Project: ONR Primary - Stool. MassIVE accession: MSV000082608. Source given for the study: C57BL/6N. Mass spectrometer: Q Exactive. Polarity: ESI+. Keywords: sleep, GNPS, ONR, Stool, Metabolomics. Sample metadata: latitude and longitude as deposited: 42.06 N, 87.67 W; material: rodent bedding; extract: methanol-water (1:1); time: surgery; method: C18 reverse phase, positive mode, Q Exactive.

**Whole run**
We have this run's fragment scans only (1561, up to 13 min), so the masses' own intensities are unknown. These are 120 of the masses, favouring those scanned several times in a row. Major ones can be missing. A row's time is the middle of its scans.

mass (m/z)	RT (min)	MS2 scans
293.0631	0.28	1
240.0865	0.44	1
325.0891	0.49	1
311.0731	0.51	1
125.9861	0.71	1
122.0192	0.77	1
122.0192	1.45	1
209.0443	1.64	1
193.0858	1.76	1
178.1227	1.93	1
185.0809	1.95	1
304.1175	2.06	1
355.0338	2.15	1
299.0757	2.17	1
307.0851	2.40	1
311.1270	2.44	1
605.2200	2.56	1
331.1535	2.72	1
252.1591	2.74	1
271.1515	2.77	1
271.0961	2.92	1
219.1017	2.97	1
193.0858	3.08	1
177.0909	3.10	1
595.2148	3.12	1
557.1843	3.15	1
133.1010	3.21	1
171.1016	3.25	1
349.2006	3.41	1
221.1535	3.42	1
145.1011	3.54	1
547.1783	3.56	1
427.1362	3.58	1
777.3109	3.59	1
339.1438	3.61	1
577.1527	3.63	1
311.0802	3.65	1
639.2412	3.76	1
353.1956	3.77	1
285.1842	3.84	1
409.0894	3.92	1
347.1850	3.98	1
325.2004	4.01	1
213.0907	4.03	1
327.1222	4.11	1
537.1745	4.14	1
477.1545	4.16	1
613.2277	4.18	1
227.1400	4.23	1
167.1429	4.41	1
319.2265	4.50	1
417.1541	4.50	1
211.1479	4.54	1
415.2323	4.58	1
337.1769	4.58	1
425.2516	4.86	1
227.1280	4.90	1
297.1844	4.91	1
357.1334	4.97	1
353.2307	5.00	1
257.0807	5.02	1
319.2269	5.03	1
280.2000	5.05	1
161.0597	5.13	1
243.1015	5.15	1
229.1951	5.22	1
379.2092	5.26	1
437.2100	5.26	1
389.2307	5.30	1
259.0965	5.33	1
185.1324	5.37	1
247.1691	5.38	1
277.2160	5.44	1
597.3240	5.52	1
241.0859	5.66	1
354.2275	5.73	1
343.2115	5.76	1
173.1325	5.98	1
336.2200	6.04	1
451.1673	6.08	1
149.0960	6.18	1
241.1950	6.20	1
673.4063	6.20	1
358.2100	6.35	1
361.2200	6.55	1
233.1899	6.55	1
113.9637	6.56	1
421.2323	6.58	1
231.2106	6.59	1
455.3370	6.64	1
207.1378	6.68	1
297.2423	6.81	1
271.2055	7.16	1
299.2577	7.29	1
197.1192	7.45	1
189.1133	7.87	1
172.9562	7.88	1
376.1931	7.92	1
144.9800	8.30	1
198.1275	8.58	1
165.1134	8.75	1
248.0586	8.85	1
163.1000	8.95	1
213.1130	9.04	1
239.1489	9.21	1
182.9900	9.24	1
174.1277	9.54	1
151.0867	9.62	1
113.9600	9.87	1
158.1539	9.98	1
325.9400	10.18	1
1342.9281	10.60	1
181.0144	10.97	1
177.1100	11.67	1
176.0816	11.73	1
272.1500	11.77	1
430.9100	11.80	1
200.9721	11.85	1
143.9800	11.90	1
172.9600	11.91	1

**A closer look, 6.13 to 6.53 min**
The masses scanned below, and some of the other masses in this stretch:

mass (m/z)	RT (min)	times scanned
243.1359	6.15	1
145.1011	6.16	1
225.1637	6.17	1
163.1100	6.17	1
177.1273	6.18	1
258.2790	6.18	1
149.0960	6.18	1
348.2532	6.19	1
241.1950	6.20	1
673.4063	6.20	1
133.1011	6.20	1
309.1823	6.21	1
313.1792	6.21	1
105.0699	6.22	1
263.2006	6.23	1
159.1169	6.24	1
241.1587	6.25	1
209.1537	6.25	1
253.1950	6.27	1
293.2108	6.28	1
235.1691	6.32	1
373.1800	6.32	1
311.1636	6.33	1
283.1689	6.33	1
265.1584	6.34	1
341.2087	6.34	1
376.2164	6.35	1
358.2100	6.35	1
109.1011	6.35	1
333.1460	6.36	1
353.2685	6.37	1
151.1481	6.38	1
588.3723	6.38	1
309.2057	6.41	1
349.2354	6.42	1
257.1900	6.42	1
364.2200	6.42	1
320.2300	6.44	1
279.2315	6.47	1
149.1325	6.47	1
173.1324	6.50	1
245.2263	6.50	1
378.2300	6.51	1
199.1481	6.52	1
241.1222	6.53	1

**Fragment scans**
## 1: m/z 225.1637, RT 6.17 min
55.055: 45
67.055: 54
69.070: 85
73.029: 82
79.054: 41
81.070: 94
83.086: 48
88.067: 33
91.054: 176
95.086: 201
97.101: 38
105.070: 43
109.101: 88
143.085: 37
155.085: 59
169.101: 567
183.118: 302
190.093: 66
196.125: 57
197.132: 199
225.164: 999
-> Composition C17H21+; not identified further. (p = 0.99).
Peak formulas, by exact mass:
  225.164 C17H21+ precursor
  197.132 C15H17+ (loss of C2H4)
  196.125 C15H16+•
  183.118 C14H15+ (loss of C3H6)
  169.101 C13H13+ (loss of C4H8)
  155.085 C12H11+ (loss of C5H10)
  143.085 C11H11+ (loss of C6H10)
  109.101 C8H13+
  105.070 C8H9+
  97.101 C7H13+
  95.086 C7H11+
  91.054 C7H7+
  83.086 C6H11+
  81.070 C6H9+
  79.054 C6H7+
  69.070 C5H9+
  67.055 C5H7+
  55.055 C4H7+

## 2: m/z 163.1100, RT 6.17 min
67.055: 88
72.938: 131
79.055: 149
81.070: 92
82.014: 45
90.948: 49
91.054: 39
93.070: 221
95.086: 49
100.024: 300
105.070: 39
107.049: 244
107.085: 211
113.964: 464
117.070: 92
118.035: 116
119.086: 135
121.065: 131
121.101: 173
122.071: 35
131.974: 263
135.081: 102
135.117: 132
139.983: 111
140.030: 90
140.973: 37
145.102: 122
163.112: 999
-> Ion formula probably C11H15O+. (p = 0.83).
Peak formulas, by exact mass:
  163.112 C11H15O+ precursor
  145.102 C11H13+ (loss of H2O)
  135.117 C10H15+ (loss of CO)
  135.081 C9H11O+ (loss of C2H4)
  121.101 C9H13+ (loss of C2H2O)
  121.065 C8H9O+ (loss of C3H6)
  119.086 C9H11+ (loss of C2H4O)
  117.070 C9H9+ (loss of C2H6O)
  107.085 C8H11+ (loss of C3H4O)
  107.049 C7H7O+ (loss of C4H8)
  105.070 C8H9+ (loss of C3H6O)
  95.086 C7H11+ (loss of C4H4O)
  93.070 C7H9+ (loss of C4H6O)
  91.054 C7H7+ (loss of C4H8O)
  81.070 C6H9+ (loss of C5H6O)
  79.055 C6H7+ (loss of C5H8O)
  67.055 C5H7+ (loss of C6H8O)

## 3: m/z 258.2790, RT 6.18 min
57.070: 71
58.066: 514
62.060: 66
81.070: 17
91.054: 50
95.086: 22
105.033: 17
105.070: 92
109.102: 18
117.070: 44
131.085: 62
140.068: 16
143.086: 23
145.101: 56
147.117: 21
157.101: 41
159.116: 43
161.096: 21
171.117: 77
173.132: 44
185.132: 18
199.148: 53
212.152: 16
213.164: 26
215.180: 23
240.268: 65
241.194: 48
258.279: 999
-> Composition C16H36NO+; not identified further. (p = 0.98).
Peak formulas, by exact mass:
  258.279 C16H36NO+ precursor
  240.268 C16H34N+ (loss of H2O)
  95.086 C7H11+
  62.060 C2H8NO+
  58.066 C3H8N+
  57.070 C4H9+

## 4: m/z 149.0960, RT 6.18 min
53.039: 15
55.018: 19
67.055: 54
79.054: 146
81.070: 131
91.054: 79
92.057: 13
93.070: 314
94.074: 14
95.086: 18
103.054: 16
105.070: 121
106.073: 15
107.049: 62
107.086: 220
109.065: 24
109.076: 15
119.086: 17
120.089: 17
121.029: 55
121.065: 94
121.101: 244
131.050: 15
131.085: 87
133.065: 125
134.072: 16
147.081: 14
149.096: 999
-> Composition C10H13O+; not identified further. (p = 1.00).
Peak formulas, by exact mass:
  149.096 C10H13O+ precursor
  133.065 C9H9O+ (loss of CH4)
  131.085 C10H11+ (loss of H2O)
  121.101 C9H13+ (loss of CO)
  121.065 C8H9O+ (loss of C2H4)
  119.086 C9H11+ (loss of CH2O)
  109.065 C7H9O+ (loss of C3H4)
  107.086 C8H11+ (loss of C2H2O)
  107.049 C7H7O+ (loss of C3H6)
  105.070 C8H9+ (loss of C2H4O)
  103.054 C8H7+ (loss of C2H6O)
  95.086 C7H11+ (loss of C3H2O)
  93.070 C7H9+ (loss of C3H4O)
  91.054 C7H7+ (loss of C3H6O)
  81.070 C6H9+ (loss of C4H4O)
  79.054 C6H7+ (loss of C4H6O)
  67.055 C5H7+ (loss of C5H6O)
  55.018 C3H3O+ (loss of C7H10)
  53.039 C4H5+ (loss of C6H8O)

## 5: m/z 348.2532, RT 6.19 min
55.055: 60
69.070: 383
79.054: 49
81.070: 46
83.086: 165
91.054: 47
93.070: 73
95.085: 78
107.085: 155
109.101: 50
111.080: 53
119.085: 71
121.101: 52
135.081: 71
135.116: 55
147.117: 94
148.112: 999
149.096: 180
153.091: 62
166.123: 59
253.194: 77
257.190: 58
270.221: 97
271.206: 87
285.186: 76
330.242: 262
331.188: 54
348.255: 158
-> Composition C21H34NO3+; not identified further. (p = 1.00).
Peak formulas, by exact mass:
  348.255 C21H34NO3+ precursor
  330.242 C21H32NO2+ (loss of H2O)
  285.186 C19H25O2+
  271.206 C19H27O+ (loss of C2H7NO2)
  270.221 C19H28N+ (loss of C2H6O3)
  257.190 C18H25O+ (loss of C3H9NO2)
  166.123 C10H16NO+
  153.091 C9H13O2+
  149.096 C10H13O+
  148.112 C10H14N+
  147.117 C11H15+
  135.116 C10H15+
  135.081 C9H11O+
  121.101 C9H13+
  119.085 C9H11+
  111.080 C7H11O+
  109.101 C8H13+
  107.085 C8H11+
  95.085 C7H11+
  93.070 C7H9+
  91.054 C7H7+
  83.086 C6H11+
  81.070 C6H9+
  79.054 C6H7+
  69.070 C5H9+
  55.055 C4H7+

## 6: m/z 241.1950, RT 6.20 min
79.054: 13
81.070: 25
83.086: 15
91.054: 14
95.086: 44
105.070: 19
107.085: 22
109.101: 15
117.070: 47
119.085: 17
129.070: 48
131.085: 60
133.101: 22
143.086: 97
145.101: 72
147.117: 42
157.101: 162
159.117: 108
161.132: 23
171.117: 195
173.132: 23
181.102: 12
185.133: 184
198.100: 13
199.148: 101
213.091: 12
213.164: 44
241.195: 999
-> Composition C18H25+; not identified further. (p = 0.99).
Peak formulas, by exact mass:
  241.195 C18H25+ precursor
  213.164 C16H21+ (loss of C2H4)
  199.148 C15H19+ (loss of C3H6)
  185.133 C14H17+ (loss of C4H8)
  173.132 C13H17+ (loss of C5H8)
  171.117 C13H15+ (loss of C5H10)
  161.132 C12H17+ (loss of C6H8)
  159.117 C12H15+ (loss of C6H10)
  157.101 C12H13+ (loss of C6H12)
  147.117 C11H15+ (loss of C7H10)
  145.101 C11H13+ (loss of C7H12)
  143.086 C11H11+ (loss of C7H14)
  133.101 C10H13+
  131.085 C10H11+
  129.070 C10H9+
  119.085 C9H11+
  117.070 C9H9+
  109.101 C8H13+
  107.085 C8H11+
  105.070 C8H9+
  95.086 C7H11+
  91.054 C7H7+
  83.086 C6H11+
  81.070 C6H9+
  79.054 C6H7+

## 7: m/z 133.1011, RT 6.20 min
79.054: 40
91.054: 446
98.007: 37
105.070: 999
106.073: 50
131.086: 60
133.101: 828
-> Composition C10H13+; not identified further. (p = 1.00).
Peak formulas, by exact mass:
  133.101 C10H13+ precursor
  105.070 C8H9+ (loss of C2H4)
  91.054 C7H7+ (loss of C3H6)
  79.054 C6H7+ (loss of C4H6)

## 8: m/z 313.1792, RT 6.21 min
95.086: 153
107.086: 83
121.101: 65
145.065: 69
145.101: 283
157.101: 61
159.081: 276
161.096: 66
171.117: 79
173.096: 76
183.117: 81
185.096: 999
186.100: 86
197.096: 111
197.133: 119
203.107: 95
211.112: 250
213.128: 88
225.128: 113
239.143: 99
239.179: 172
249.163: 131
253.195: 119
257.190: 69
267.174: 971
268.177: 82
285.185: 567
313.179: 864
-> Composition C20H25O3+; not identified further. (p = 1.00).
Peak formulas, by exact mass:
  313.179 C20H25O3+ precursor
  285.185 C19H25O2+ (loss of CO)
  267.174 C19H23O+ (loss of CH2O2)
  257.190 C18H25O+ (loss of C2O2)
  249.163 C19H21+ (loss of CH2O2 + H2O)
  239.179 C18H23+ (loss of C2H2O3)
  239.143 C17H19O+ (loss of C3H6O2)
  225.128 C16H17O+ (loss of C4H8O2)
  213.128 C15H17O+
  211.112 C15H15O+
  203.107 C13H15O2+
  197.133 C15H17+
  197.096 C14H13O+
  185.096 C13H13O+
  183.117 C14H15+
  173.096 C12H13O+
  171.117 C13H15+
  161.096 C11H13O+
  159.081 C11H11O+
  157.101 C12H13+
  145.101 C11H13+
  145.065 C10H9O+
  121.101 C9H13+
  107.086 C8H11+
  95.086 C7H11+

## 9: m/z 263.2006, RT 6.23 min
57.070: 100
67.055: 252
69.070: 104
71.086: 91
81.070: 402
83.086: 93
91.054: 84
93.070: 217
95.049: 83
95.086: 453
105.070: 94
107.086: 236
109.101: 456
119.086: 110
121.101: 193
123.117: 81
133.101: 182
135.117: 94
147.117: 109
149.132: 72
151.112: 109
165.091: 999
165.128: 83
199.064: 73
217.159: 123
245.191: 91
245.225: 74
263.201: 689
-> Composition C17H27O2+; not identified further. (p = 1.00).
Peak formulas, by exact mass:
  263.201 C17H27O2+ precursor
  217.159 C15H21O+ (loss of C2H6O)
  165.128 C11H17O+ (loss of C6H10O)
  165.091 C10H13O2+ (loss of C7H14)
  151.112 C10H15O+
  149.132 C11H17+
  147.117 C11H15+
  135.117 C10H15+
  133.101 C10H13+
  123.117 C9H15+
  121.101 C9H13+
  119.086 C9H11+
  109.101 C8H13+
  107.086 C8H11+
  105.070 C8H9+
  95.086 C7H11+
  95.049 C6H7O+
  93.070 C7H9+
  91.054 C7H7+
  83.086 C6H11+
  81.070 C6H9+
  71.086 C5H11+
  69.070 C5H9+
  67.055 C5H7+
  57.070 C4H9+

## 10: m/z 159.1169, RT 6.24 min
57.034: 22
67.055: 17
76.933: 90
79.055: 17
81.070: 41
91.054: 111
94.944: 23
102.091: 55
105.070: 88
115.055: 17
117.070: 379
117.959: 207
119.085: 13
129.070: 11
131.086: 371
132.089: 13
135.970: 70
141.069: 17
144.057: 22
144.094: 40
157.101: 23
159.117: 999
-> Composition C12H15+; not identified further. (p = 0.96).
Peak formulas, by exact mass:
  159.117 C12H15+ precursor
  144.094 C11H12+•
  131.086 C10H11+ (loss of C2H4)
  117.070 C9H9+ (loss of C3H6)
  115.055 C9H7+ (loss of C3H8)
  105.070 C8H9+ (loss of C4H6)
  91.054 C7H7+ (loss of C5H8)
  81.070 C6H9+ (loss of C6H6)
  79.055 C6H7+ (loss of C6H8)
  67.055 C5H7+ (loss of C7H8)

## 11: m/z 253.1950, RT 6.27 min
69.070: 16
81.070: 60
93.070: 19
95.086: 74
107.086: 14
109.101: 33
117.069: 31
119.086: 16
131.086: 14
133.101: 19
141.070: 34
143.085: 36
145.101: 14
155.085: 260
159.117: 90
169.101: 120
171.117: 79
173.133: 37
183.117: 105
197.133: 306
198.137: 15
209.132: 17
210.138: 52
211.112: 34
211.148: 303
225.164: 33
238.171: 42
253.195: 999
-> Composition C19H25+; not identified further. (p = 1.00).
Peak formulas, by exact mass:
  253.195 C19H25+ precursor
  238.171 C18H22+•
  225.164 C17H21+ (loss of C2H4)
  211.148 C16H19+ (loss of C3H6)
  209.132 C16H17+ (loss of C3H8)
  197.133 C15H17+ (loss of C4H8)
  183.117 C14H15+ (loss of C5H10)
  173.133 C13H17+ (loss of C6H8)
  171.117 C13H15+ (loss of C6H10)
  169.101 C13H13+ (loss of C6H12)
  159.117 C12H15+ (loss of C7H10)
  155.085 C12H11+ (loss of C7H14)
  145.101 C11H13+
  143.085 C11H11+
  141.070 C11H9+
  133.101 C10H13+
  131.086 C10H11+
  119.086 C9H11+
  117.069 C9H9+
  109.101 C8H13+
  107.086 C8H11+
  95.086 C7H11+
  93.070 C7H9+
  81.070 C6H9+
  69.070 C5H9+

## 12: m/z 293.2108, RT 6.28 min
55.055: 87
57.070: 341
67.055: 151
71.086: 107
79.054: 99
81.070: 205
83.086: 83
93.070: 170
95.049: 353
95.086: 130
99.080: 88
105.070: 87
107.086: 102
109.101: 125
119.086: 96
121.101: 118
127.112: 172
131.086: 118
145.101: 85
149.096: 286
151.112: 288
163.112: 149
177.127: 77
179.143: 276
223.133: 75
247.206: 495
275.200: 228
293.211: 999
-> Composition C18H29O3+; not identified further. (p = 1.00).
Peak formulas, by exact mass:
  293.211 C18H29O3+ precursor
  275.200 C18H27O2+ (loss of H2O)
  247.206 C17H27O+ (loss of CH2O2)
  223.133 C13H19O3+ (loss of C5H10)
  179.143 C12H19O+
  177.127 C12H17O+
  163.112 C11H15O+
  151.112 C10H15O+
  149.096 C10H13O+
  145.101 C11H13+
  131.086 C10H11+
  127.112 C8H15O+
  121.101 C9H13+
  119.086 C9H11+
  109.101 C8H13+
  107.086 C8H11+
  105.070 C8H9+
  99.080 C6H11O+
  95.086 C7H11+
  95.049 C6H7O+
  93.070 C7H9+
  83.086 C6H11+
  81.070 C6H9+
  79.054 C6H7+
  71.086 C5H11+
  67.055 C5H7+
  57.070 C4H9+
  55.055 C4H7+

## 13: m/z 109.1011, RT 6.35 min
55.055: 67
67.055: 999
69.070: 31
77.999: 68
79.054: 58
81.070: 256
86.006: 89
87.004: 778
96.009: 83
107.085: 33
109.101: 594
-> Composition C8H13+; not identified further. (p = 1.00).
Peak formulas, by exact mass:
  109.101 C8H13+ precursor
  81.070 C6H9+ (loss of C2H4)
  79.054 C6H7+ (loss of C2H6)
  67.055 C5H7+ (loss of C3H6)
  55.055 C4H7+ (loss of C4H6)

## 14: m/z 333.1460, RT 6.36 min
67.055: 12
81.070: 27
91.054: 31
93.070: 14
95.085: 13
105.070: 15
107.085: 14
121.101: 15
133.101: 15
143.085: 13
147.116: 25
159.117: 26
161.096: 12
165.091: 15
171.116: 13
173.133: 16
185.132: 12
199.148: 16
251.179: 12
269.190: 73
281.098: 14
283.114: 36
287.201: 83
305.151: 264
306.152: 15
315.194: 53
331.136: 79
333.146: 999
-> Composition C20H22NaO3+; not identified further. Another ion of the same compound would help confirm this.

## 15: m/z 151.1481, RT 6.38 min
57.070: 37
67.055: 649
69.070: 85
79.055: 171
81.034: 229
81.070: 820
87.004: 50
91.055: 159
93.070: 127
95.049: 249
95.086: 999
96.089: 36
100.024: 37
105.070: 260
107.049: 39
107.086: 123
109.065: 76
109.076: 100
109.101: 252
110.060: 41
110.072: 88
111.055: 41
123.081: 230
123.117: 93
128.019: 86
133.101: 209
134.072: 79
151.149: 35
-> Composition C11H19+; not identified further. (p = 0.99).
Ranked candidates for C11H20O [M+H-H2O]+:
  CC=CC=CC(O)CCCCC (in silico) 4%
  undeca-1,3-dien-5-ol, C=CC=CC(O)CCCCCC 4%
  not listed 92%
Peak formulas, by exact mass:
  151.149 C11H19+ precursor
  123.117 C9H15+ (loss of C2H4)
  109.101 C8H13+ (loss of C3H6)
  107.086 C8H11+ (loss of C3H8)
  95.086 C7H11+ (loss of C4H8)
  93.070 C7H9+ (loss of C4H10)
  81.070 C6H9+ (loss of C5H10)
  79.055 C6H7+ (loss of C5H12)
  69.070 C5H9+ (loss of C6H10)
  67.055 C5H7+ (loss of C6H12)

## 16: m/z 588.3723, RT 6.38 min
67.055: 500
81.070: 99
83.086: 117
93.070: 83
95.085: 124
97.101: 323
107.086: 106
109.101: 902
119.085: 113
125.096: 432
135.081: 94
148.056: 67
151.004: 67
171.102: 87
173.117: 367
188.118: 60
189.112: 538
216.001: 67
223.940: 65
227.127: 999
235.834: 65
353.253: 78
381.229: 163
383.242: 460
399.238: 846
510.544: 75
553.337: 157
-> Ion formula probably C30H54NO10+.
Peak formulas, by exact mass:
  553.337 C30H49O9+ (loss of H2O + NH3)
  399.238 C21H35O7+
  383.242 C21H35O6+
  353.253 C17H37O7+
  227.127 C12H19O4+
  189.112 C9H17O4+
  173.117 C9H17O3+
  171.102 C9H15O3+
  135.081 C9H11O+
  125.096 C8H13O+
  119.085 C9H11+
  109.101 C8H13+
  107.086 C8H11+
  97.101 C7H13+
  95.085 C7H11+
  93.070 C7H9+
  83.086 C6H11+
  81.070 C6H9+
  67.055 C5H7+

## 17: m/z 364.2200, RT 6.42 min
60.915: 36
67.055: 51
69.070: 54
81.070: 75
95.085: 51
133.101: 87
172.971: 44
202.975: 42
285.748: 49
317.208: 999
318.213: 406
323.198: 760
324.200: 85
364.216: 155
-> Low-mass fragments fit 133.101 C10H13+, 95.085 C7H11+, 81.070 C6H9+, 69.070 C5H9+, 67.055 C5H7+.

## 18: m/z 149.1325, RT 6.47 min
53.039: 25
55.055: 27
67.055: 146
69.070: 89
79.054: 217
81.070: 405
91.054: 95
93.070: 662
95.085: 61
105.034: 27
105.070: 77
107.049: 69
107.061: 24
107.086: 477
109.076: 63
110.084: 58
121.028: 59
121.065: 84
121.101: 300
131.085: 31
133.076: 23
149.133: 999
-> Composition C11H17+; not identified further. (p = 1.00).
Peak formulas, by exact mass:
  149.133 C11H17+ precursor
  121.101 C9H13+ (loss of C2H4)
  107.086 C8H11+ (loss of C3H6)
  105.070 C8H9+ (loss of C3H8)
  95.085 C7H11+ (loss of C4H6)
  93.070 C7H9+ (loss of C4H8)
  91.054 C7H7+ (loss of C4H10)
  81.070 C6H9+ (loss of C5H8)
  79.054 C6H7+ (loss of C5H10)
  69.070 C5H9+ (loss of C6H8)
  67.055 C5H7+ (loss of C6H10)
  55.055 C4H7+ (loss of C7H10)

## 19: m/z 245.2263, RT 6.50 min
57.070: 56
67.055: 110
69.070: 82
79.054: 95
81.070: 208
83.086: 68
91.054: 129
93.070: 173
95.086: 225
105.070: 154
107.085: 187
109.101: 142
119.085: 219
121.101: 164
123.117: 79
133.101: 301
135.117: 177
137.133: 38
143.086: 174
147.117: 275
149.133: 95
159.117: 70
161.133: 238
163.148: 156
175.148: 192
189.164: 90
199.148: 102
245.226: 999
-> Composition C18H29+; not identified further. (p = 1.00).
Peak formulas, by exact mass:
  245.226 C18H29+ precursor
  189.164 C14H21+ (loss of C4H8)
  175.148 C13H19+ (loss of C5H10)
  163.148 C12H19+ (loss of C6H10)
  161.133 C12H17+ (loss of C6H12)
  159.117 C12H15+ (loss of C6H14)
  149.133 C11H17+ (loss of C7H12)
  147.117 C11H15+ (loss of C7H14)
  137.133 C10H17+
  135.117 C10H15+
  133.101 C10H13+
  123.117 C9H15+
  121.101 C9H13+
  119.085 C9H11+
  109.101 C8H13+
  107.085 C8H11+
  105.070 C8H9+
  95.086 C7H11+
  93.070 C7H9+
  91.054 C7H7+
  83.086 C6H11+
  81.070 C6H9+
  79.054 C6H7+
  69.070 C5H9+
  67.055 C5H7+
  57.070 C4H9+

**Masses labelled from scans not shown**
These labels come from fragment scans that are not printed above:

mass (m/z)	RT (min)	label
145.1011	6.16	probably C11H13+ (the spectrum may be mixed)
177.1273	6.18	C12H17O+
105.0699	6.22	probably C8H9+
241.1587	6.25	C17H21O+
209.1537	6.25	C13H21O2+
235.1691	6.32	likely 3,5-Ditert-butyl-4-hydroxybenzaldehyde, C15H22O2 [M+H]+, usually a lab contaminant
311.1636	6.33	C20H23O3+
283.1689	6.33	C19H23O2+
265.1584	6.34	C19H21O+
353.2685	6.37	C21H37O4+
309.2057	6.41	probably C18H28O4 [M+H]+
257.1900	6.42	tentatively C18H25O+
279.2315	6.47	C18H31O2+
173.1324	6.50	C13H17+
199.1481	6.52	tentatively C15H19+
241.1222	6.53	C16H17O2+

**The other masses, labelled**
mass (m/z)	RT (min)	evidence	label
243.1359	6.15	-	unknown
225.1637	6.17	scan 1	C17H21+
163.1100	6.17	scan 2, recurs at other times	tentatively C11H15O+ (perhaps background, or a peak's tail)
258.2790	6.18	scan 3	C16H36NO+
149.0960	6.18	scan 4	C10H13O+
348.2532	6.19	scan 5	C21H34NO3+
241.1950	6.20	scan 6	C18H25+
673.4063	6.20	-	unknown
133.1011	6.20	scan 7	C10H13+
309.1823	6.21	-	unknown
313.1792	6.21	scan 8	C20H25O3+
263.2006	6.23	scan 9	C17H27O2+
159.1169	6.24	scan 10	C12H15+
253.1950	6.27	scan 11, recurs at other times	C19H25+ (perhaps background, or a peak's tail)
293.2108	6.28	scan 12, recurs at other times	C18H29O3+ (perhaps background, or a peak's tail)
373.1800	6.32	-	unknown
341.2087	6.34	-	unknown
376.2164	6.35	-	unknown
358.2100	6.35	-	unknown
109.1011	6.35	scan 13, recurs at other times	C8H13+ (perhaps background, or a peak's tail)
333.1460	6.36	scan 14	probably C20H22NaO3+
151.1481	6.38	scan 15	C11H19+
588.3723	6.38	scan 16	tentatively C30H54NO10+
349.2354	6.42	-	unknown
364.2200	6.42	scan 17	unknown
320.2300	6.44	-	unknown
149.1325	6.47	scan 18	C11H17+
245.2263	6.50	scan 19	C18H29+
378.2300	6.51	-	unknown